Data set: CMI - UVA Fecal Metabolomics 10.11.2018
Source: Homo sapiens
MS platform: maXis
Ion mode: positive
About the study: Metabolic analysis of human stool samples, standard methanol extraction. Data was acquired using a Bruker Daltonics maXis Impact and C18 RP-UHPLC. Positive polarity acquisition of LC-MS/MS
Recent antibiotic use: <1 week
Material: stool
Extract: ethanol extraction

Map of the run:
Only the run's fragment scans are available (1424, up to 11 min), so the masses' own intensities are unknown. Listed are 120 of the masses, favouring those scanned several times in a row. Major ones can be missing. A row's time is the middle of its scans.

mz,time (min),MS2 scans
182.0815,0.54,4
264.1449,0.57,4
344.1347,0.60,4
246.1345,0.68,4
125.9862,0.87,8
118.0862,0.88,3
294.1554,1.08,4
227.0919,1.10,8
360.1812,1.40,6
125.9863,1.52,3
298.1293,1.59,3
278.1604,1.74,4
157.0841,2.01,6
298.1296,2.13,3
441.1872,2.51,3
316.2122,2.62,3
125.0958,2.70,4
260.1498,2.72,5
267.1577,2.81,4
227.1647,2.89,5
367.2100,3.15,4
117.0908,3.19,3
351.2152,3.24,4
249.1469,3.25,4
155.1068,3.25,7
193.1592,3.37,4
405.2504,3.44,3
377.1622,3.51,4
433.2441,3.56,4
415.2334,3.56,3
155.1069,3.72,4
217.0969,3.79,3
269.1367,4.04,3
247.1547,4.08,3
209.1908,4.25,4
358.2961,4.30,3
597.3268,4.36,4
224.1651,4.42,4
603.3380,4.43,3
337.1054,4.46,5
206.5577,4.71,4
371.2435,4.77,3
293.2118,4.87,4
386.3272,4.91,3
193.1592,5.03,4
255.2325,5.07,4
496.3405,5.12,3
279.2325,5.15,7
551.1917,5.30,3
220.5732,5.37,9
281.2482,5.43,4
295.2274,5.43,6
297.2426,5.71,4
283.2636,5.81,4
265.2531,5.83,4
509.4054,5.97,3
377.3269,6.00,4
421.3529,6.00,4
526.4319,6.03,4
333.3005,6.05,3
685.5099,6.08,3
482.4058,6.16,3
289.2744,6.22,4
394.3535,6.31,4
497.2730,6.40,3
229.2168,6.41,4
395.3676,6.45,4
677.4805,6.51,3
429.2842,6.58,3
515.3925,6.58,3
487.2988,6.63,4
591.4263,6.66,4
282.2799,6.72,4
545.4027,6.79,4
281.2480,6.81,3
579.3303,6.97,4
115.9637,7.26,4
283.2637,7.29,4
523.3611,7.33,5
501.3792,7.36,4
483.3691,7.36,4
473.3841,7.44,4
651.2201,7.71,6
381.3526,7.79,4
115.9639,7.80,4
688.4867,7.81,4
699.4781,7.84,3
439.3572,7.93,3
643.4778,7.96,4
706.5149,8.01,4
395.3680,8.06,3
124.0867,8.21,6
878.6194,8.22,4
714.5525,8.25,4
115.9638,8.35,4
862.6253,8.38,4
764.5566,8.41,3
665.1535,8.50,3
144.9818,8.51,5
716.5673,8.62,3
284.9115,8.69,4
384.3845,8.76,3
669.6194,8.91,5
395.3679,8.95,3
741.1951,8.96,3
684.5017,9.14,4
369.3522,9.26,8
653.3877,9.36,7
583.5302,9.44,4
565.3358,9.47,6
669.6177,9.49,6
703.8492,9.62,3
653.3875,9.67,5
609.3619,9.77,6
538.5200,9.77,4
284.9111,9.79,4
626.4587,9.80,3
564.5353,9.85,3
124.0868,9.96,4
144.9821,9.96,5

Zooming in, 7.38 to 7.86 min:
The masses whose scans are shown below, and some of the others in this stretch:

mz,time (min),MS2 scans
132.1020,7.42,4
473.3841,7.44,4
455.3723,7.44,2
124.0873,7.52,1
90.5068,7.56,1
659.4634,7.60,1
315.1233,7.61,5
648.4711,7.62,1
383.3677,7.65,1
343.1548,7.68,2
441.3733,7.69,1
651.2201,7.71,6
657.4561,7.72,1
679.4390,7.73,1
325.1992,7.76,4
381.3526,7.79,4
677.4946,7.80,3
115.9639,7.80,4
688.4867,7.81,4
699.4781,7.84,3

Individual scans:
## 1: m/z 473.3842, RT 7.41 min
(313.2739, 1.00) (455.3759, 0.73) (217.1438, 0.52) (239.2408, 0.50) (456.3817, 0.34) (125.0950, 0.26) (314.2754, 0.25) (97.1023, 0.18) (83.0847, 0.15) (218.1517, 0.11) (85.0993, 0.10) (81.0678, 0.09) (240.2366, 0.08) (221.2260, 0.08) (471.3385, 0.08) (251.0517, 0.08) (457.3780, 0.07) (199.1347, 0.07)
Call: Best ion formula, uncertain: C27H53O6+. A better scan would help confirm this.
Annotated peaks: 83.0847 = C6H11+ | 217.1438 = C11H21O4+ | 221.2260 = C16H29+ | 313.2739 = C19H37O3+

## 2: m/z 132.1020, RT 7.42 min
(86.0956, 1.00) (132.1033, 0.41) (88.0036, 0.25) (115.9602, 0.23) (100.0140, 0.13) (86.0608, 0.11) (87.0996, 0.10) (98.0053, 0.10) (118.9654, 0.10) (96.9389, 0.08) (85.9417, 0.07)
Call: Tentatively Leucine, CC(C)CC(N)C(=O)O or a related isomer (C6H13NO2, [M+H]+). Likely class: Carboxylic acids and derivatives.
Annotated peaks: 86.0608 = C4H8NO+ | 86.0956 = C5H12N+ | 132.1033 = precursor

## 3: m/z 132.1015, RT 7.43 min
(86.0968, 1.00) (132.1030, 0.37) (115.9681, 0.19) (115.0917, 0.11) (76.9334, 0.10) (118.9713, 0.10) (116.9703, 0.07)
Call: Tentatively Leucine, CC(C)CC(N)C(=O)O or a related isomer (C6H13NO2, [M+H]+). Likely class: Carboxylic acids and derivatives.
Annotated peaks: 86.0968 = C5H12N+ | 132.1030 = precursor

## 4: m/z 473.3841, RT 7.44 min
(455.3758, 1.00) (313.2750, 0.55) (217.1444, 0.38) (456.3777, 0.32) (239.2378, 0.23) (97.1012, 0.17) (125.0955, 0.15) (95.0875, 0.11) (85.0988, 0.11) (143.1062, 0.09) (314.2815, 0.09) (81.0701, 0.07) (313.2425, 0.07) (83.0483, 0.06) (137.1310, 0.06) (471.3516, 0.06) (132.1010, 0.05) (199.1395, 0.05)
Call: Ion formula C27H53O6+; adduct and structure open. A better scan would help confirm this.

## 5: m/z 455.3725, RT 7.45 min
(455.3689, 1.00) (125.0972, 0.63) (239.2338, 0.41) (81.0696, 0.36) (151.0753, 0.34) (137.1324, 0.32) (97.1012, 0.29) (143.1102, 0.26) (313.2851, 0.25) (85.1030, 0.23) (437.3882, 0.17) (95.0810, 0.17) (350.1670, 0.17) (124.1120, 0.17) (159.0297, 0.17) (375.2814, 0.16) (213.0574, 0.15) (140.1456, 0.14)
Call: Low-mass fragments fit 137.1324 C10H17+, 124.1120 C8H14N+, 97.1012 C7H13+, 81.0696 C6H9+.

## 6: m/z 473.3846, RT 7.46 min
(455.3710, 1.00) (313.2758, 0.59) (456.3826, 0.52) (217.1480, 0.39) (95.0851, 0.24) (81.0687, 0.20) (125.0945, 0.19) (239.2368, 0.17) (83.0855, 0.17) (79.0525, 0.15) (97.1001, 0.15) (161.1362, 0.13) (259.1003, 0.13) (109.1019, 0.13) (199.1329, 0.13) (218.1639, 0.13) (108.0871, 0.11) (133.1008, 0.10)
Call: Best ion formula, uncertain: C27H53O6+.

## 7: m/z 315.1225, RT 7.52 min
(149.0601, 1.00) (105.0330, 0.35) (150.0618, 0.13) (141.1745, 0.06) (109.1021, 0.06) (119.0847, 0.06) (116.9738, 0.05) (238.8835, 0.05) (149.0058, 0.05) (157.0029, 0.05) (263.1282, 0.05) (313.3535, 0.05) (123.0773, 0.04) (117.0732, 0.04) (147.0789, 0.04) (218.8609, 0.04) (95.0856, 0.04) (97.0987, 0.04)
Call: Tentatively Diethylene glycol dibenzoate, O=C(OCCOCCOC(=O)c1ccccc1)c1ccccc1 or a related isomer (C18H18O5, [M+H]+). A better scan would help confirm this.
Ranked candidates for C18H18O5 [M+H]+: Diethylene glycol dibenzoate, O=C(OCCOCCOC(=O)c1ccccc1)c1ccccc1 (42%) | none of these (58%)
Annotated peaks: 95.0856 = C7H11+ | 105.0330 = C7H5O+ | 109.1021 = C8H13+ | 119.0847 = C9H11+ | 149.0601 = C9H9O2+

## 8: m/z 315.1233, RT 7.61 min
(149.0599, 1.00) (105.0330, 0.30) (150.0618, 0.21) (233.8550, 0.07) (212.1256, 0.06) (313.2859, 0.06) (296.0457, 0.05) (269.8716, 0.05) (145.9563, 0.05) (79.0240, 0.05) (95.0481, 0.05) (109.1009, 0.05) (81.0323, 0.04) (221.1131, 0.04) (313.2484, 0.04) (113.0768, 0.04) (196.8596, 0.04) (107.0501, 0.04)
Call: Tentatively Diethylene glycol dibenzoate, O=C(OCCOCCOC(=O)c1ccccc1)c1ccccc1 or a related isomer (C18H18O5, [M+H]+). A better scan would help confirm this.
Ranked candidates for C18H18O5 [M+H]+: Diethylene glycol dibenzoate, O=C(OCCOCCOC(=O)c1ccccc1)c1ccccc1 (46%) | none of these (54%)
Annotated peaks: 95.0481 = C6H7O+ | 105.0330 = C7H5O+ | 109.1009 = C8H13+ | 149.0599 = C9H9O2+

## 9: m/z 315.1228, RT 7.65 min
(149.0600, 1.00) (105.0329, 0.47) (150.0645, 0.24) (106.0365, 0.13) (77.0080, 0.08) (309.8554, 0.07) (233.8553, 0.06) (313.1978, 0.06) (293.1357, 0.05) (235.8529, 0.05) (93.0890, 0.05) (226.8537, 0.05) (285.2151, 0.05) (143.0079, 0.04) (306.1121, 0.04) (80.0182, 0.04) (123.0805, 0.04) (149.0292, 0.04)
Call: Tentatively Diethylene glycol dibenzoate, O=C(OCCOCCOC(=O)c1ccccc1)c1ccccc1 (C18H18O5, [M+H]+). A better scan would help confirm this.
Ranked candidates for C18H18O5 [M+H]+: Diethylene glycol dibenzoate, O=C(OCCOCCOC(=O)c1ccccc1)c1ccccc1 (50%) | none of these (50%)
Annotated peaks: 105.0329 = C7H5O+ | 149.0600 = C9H9O2+

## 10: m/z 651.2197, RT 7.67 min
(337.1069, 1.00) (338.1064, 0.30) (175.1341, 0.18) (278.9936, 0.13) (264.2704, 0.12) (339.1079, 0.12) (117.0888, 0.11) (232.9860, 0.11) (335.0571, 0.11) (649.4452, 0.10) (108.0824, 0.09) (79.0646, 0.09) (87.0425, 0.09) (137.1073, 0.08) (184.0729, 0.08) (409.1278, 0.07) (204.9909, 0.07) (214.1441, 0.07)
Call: Best ion formula, uncertain: C36H36NaO10+. A better scan would help confirm this.
Annotated peaks: 337.1069 = C20H17O5+ | 409.1278 = C23H21O7+

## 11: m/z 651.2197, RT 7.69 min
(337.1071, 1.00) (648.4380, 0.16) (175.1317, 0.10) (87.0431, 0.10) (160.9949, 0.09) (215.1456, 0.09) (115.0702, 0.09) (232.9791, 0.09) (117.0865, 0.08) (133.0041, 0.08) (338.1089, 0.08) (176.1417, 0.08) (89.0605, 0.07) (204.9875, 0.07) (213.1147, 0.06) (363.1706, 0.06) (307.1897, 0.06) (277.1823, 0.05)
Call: Best ion formula, uncertain: C36H36NaO10+. A better scan would help confirm this.
Annotated peaks: 87.0431 = C4H7O2+ | 307.1897 = C18H27O4+ | 337.1071 = C20H17O5+

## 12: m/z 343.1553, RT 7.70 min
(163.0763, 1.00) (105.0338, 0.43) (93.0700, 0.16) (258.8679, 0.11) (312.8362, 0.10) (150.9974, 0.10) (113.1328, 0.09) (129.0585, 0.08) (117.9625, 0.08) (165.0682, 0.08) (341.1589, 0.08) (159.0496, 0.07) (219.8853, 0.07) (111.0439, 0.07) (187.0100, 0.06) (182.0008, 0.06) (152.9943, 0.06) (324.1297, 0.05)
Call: Tentatively Di(propylene glycol) dibenzoate, CC(COCC(C)OC(=O)c1ccccc1)OC(=O)c1ccccc1 or a related isomer (C20H22O5, [M+H]+). A better scan would help confirm this.
Ranked candidates for C20H22O5 [M+H]+: Di(propylene glycol) dibenzoate, CC(COCC(C)OC(=O)c1ccccc1)OC(=O)c1ccccc1 (39%) | 2-(2-benzoyloxypropoxy)propyl benzoate, CC(COC(=O)c1ccccc1)OCC(C)OC(=O)c1ccccc1 (8%) | 3-(3-benzoyloxypropoxy)propyl benzoate, O=C(OCCCOCCCOC(=O)c1ccccc1)c1ccccc1 (7%) | none of these (46%)
Annotated peaks: 93.0700 = C7H9+ | 105.0338 = C7H5O+ | 111.0439 = C6H7O2+ | 113.1328 = C8H17+ | 163.0763 = C10H11O2+

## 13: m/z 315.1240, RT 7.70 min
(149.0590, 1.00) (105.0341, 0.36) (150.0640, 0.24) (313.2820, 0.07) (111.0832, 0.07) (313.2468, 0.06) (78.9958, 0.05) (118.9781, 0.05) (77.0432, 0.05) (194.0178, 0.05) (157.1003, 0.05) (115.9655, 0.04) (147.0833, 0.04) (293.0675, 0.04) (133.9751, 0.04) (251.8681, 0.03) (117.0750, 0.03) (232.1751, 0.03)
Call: Tentatively Diethylene glycol dibenzoate, O=C(OCCOCCOC(=O)c1ccccc1)c1ccccc1 (C18H18O5, [M+H]+). A better scan would help confirm this.
Ranked candidates for C18H18O5 [M+H]+: Diethylene glycol dibenzoate, O=C(OCCOCCOC(=O)c1ccccc1)c1ccccc1 (62%) | none of these (38%)
Annotated peaks: 105.0341 = C7H5O+ | 149.0590 = C9H9O2+ | 157.1003 = C12H13+

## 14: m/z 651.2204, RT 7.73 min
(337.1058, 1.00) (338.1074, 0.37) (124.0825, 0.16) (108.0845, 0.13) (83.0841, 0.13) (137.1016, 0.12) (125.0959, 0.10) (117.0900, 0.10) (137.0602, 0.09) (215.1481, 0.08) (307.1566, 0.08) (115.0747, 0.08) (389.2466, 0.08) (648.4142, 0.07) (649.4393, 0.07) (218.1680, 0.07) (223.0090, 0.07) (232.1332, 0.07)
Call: Best ion formula, uncertain: C36H36NaO10+.

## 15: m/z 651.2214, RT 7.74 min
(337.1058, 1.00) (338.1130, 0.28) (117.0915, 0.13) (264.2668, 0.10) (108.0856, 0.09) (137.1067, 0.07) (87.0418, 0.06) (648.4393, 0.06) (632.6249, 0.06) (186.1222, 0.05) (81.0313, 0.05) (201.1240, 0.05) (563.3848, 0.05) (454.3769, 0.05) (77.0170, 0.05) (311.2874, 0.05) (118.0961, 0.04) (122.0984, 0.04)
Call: Best ion formula, uncertain: C36H36NaO10+.

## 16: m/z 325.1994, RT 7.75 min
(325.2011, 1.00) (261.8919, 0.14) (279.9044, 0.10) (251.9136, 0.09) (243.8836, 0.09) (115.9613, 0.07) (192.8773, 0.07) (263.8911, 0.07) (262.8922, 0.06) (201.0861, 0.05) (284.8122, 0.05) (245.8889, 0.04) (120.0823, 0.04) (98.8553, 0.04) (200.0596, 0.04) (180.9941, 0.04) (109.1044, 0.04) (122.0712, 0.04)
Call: Low-mass fragments fit 122.0712 C6H8N3+.

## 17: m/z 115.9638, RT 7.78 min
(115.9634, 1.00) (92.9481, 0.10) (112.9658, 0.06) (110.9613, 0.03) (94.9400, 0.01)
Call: Reads as inorganic or metal-containing ion.

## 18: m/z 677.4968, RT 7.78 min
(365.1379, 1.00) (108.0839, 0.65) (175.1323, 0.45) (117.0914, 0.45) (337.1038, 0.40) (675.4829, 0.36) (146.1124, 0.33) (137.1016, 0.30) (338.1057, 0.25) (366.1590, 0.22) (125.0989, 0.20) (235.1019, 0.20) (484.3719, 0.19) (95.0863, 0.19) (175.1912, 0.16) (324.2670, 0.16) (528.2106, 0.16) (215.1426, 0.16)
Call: Low-mass fragments fit 117.0914 C6H13O2+.

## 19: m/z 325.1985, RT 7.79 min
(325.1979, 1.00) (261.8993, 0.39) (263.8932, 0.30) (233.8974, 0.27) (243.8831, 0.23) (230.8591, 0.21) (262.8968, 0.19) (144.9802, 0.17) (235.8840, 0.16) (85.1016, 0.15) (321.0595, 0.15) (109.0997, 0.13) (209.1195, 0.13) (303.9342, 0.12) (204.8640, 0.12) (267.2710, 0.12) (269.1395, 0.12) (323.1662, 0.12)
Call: Low-mass fragments fit 85.1016 C6H13+.

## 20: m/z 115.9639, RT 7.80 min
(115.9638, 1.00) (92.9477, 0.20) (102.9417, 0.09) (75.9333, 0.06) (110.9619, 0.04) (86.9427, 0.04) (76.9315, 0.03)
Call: Reads as inorganic or metal-containing ion.

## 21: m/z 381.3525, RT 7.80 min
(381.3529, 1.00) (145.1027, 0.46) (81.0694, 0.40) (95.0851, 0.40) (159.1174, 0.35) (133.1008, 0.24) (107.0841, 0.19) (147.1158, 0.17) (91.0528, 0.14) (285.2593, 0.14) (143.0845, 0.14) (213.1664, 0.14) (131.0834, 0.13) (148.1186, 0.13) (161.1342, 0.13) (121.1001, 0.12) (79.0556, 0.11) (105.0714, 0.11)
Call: Best ion formula, uncertain: C28H45+. A better scan would help confirm this.

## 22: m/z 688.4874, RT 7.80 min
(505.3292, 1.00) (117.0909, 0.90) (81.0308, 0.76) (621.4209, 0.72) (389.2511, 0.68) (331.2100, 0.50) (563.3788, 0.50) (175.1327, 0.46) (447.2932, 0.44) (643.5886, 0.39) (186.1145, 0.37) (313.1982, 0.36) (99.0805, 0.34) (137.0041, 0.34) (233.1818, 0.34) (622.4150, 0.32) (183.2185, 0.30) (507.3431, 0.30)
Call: Low-mass fragments fit 117.0909 C6H13O2+, 99.0805 C6H11O+.

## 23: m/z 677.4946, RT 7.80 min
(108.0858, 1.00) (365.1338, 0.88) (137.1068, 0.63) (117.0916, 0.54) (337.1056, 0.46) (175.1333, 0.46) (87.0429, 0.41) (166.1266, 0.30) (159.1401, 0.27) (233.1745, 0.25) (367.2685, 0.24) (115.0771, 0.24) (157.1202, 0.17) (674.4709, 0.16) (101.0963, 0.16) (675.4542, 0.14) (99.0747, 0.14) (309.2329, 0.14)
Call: Low-mass fragments fit 137.1068 C8H13N2+, 101.0963 C6H13O+.

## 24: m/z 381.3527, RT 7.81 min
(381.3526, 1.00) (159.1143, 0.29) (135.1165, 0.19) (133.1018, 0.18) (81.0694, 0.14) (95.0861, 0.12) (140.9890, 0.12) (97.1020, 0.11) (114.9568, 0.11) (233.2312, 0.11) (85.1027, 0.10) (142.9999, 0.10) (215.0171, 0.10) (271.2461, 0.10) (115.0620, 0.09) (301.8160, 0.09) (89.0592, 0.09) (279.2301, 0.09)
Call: Best ion formula, uncertain: C28H45+. A better scan would help confirm this.

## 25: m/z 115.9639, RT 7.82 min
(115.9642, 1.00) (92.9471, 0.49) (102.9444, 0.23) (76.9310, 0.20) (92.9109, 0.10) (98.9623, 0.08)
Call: Reads as inorganic or metal-containing ion.

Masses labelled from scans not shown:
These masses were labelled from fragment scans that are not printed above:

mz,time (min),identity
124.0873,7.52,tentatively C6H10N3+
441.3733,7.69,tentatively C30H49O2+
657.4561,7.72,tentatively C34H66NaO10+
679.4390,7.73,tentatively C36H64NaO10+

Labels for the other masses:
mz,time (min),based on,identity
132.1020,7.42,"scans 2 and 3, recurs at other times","tentatively Leucine or an isomer, C6H13NO2 [M+H]+ (perhaps background, or a peak's tail)"
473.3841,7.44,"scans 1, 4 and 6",tentatively C27H53O6+
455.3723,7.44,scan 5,unassigned
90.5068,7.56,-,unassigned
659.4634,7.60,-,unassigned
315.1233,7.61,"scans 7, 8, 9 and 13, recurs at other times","tentatively Diethylene glycol dibenzoate or an isomer, C18H18O5 [M+H]+, usually a lab contaminant (perhaps background, or a peak's tail)"
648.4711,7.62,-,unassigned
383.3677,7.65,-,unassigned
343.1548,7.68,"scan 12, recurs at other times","tentatively Di(propylene glycol) dibenzoate or an isomer, C20H22O5 [M+H]+, usually a lab contaminant (perhaps background, or a peak's tail)"
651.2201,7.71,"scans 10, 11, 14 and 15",tentatively C36H36NaO10+
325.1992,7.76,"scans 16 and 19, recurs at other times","unassigned (perhaps background, or a peak's tail)"
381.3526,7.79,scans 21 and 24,tentatively C28H45+
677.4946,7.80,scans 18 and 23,unassigned
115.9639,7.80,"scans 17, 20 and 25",probably an inorganic or metal-containing ion
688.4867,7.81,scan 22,unassigned
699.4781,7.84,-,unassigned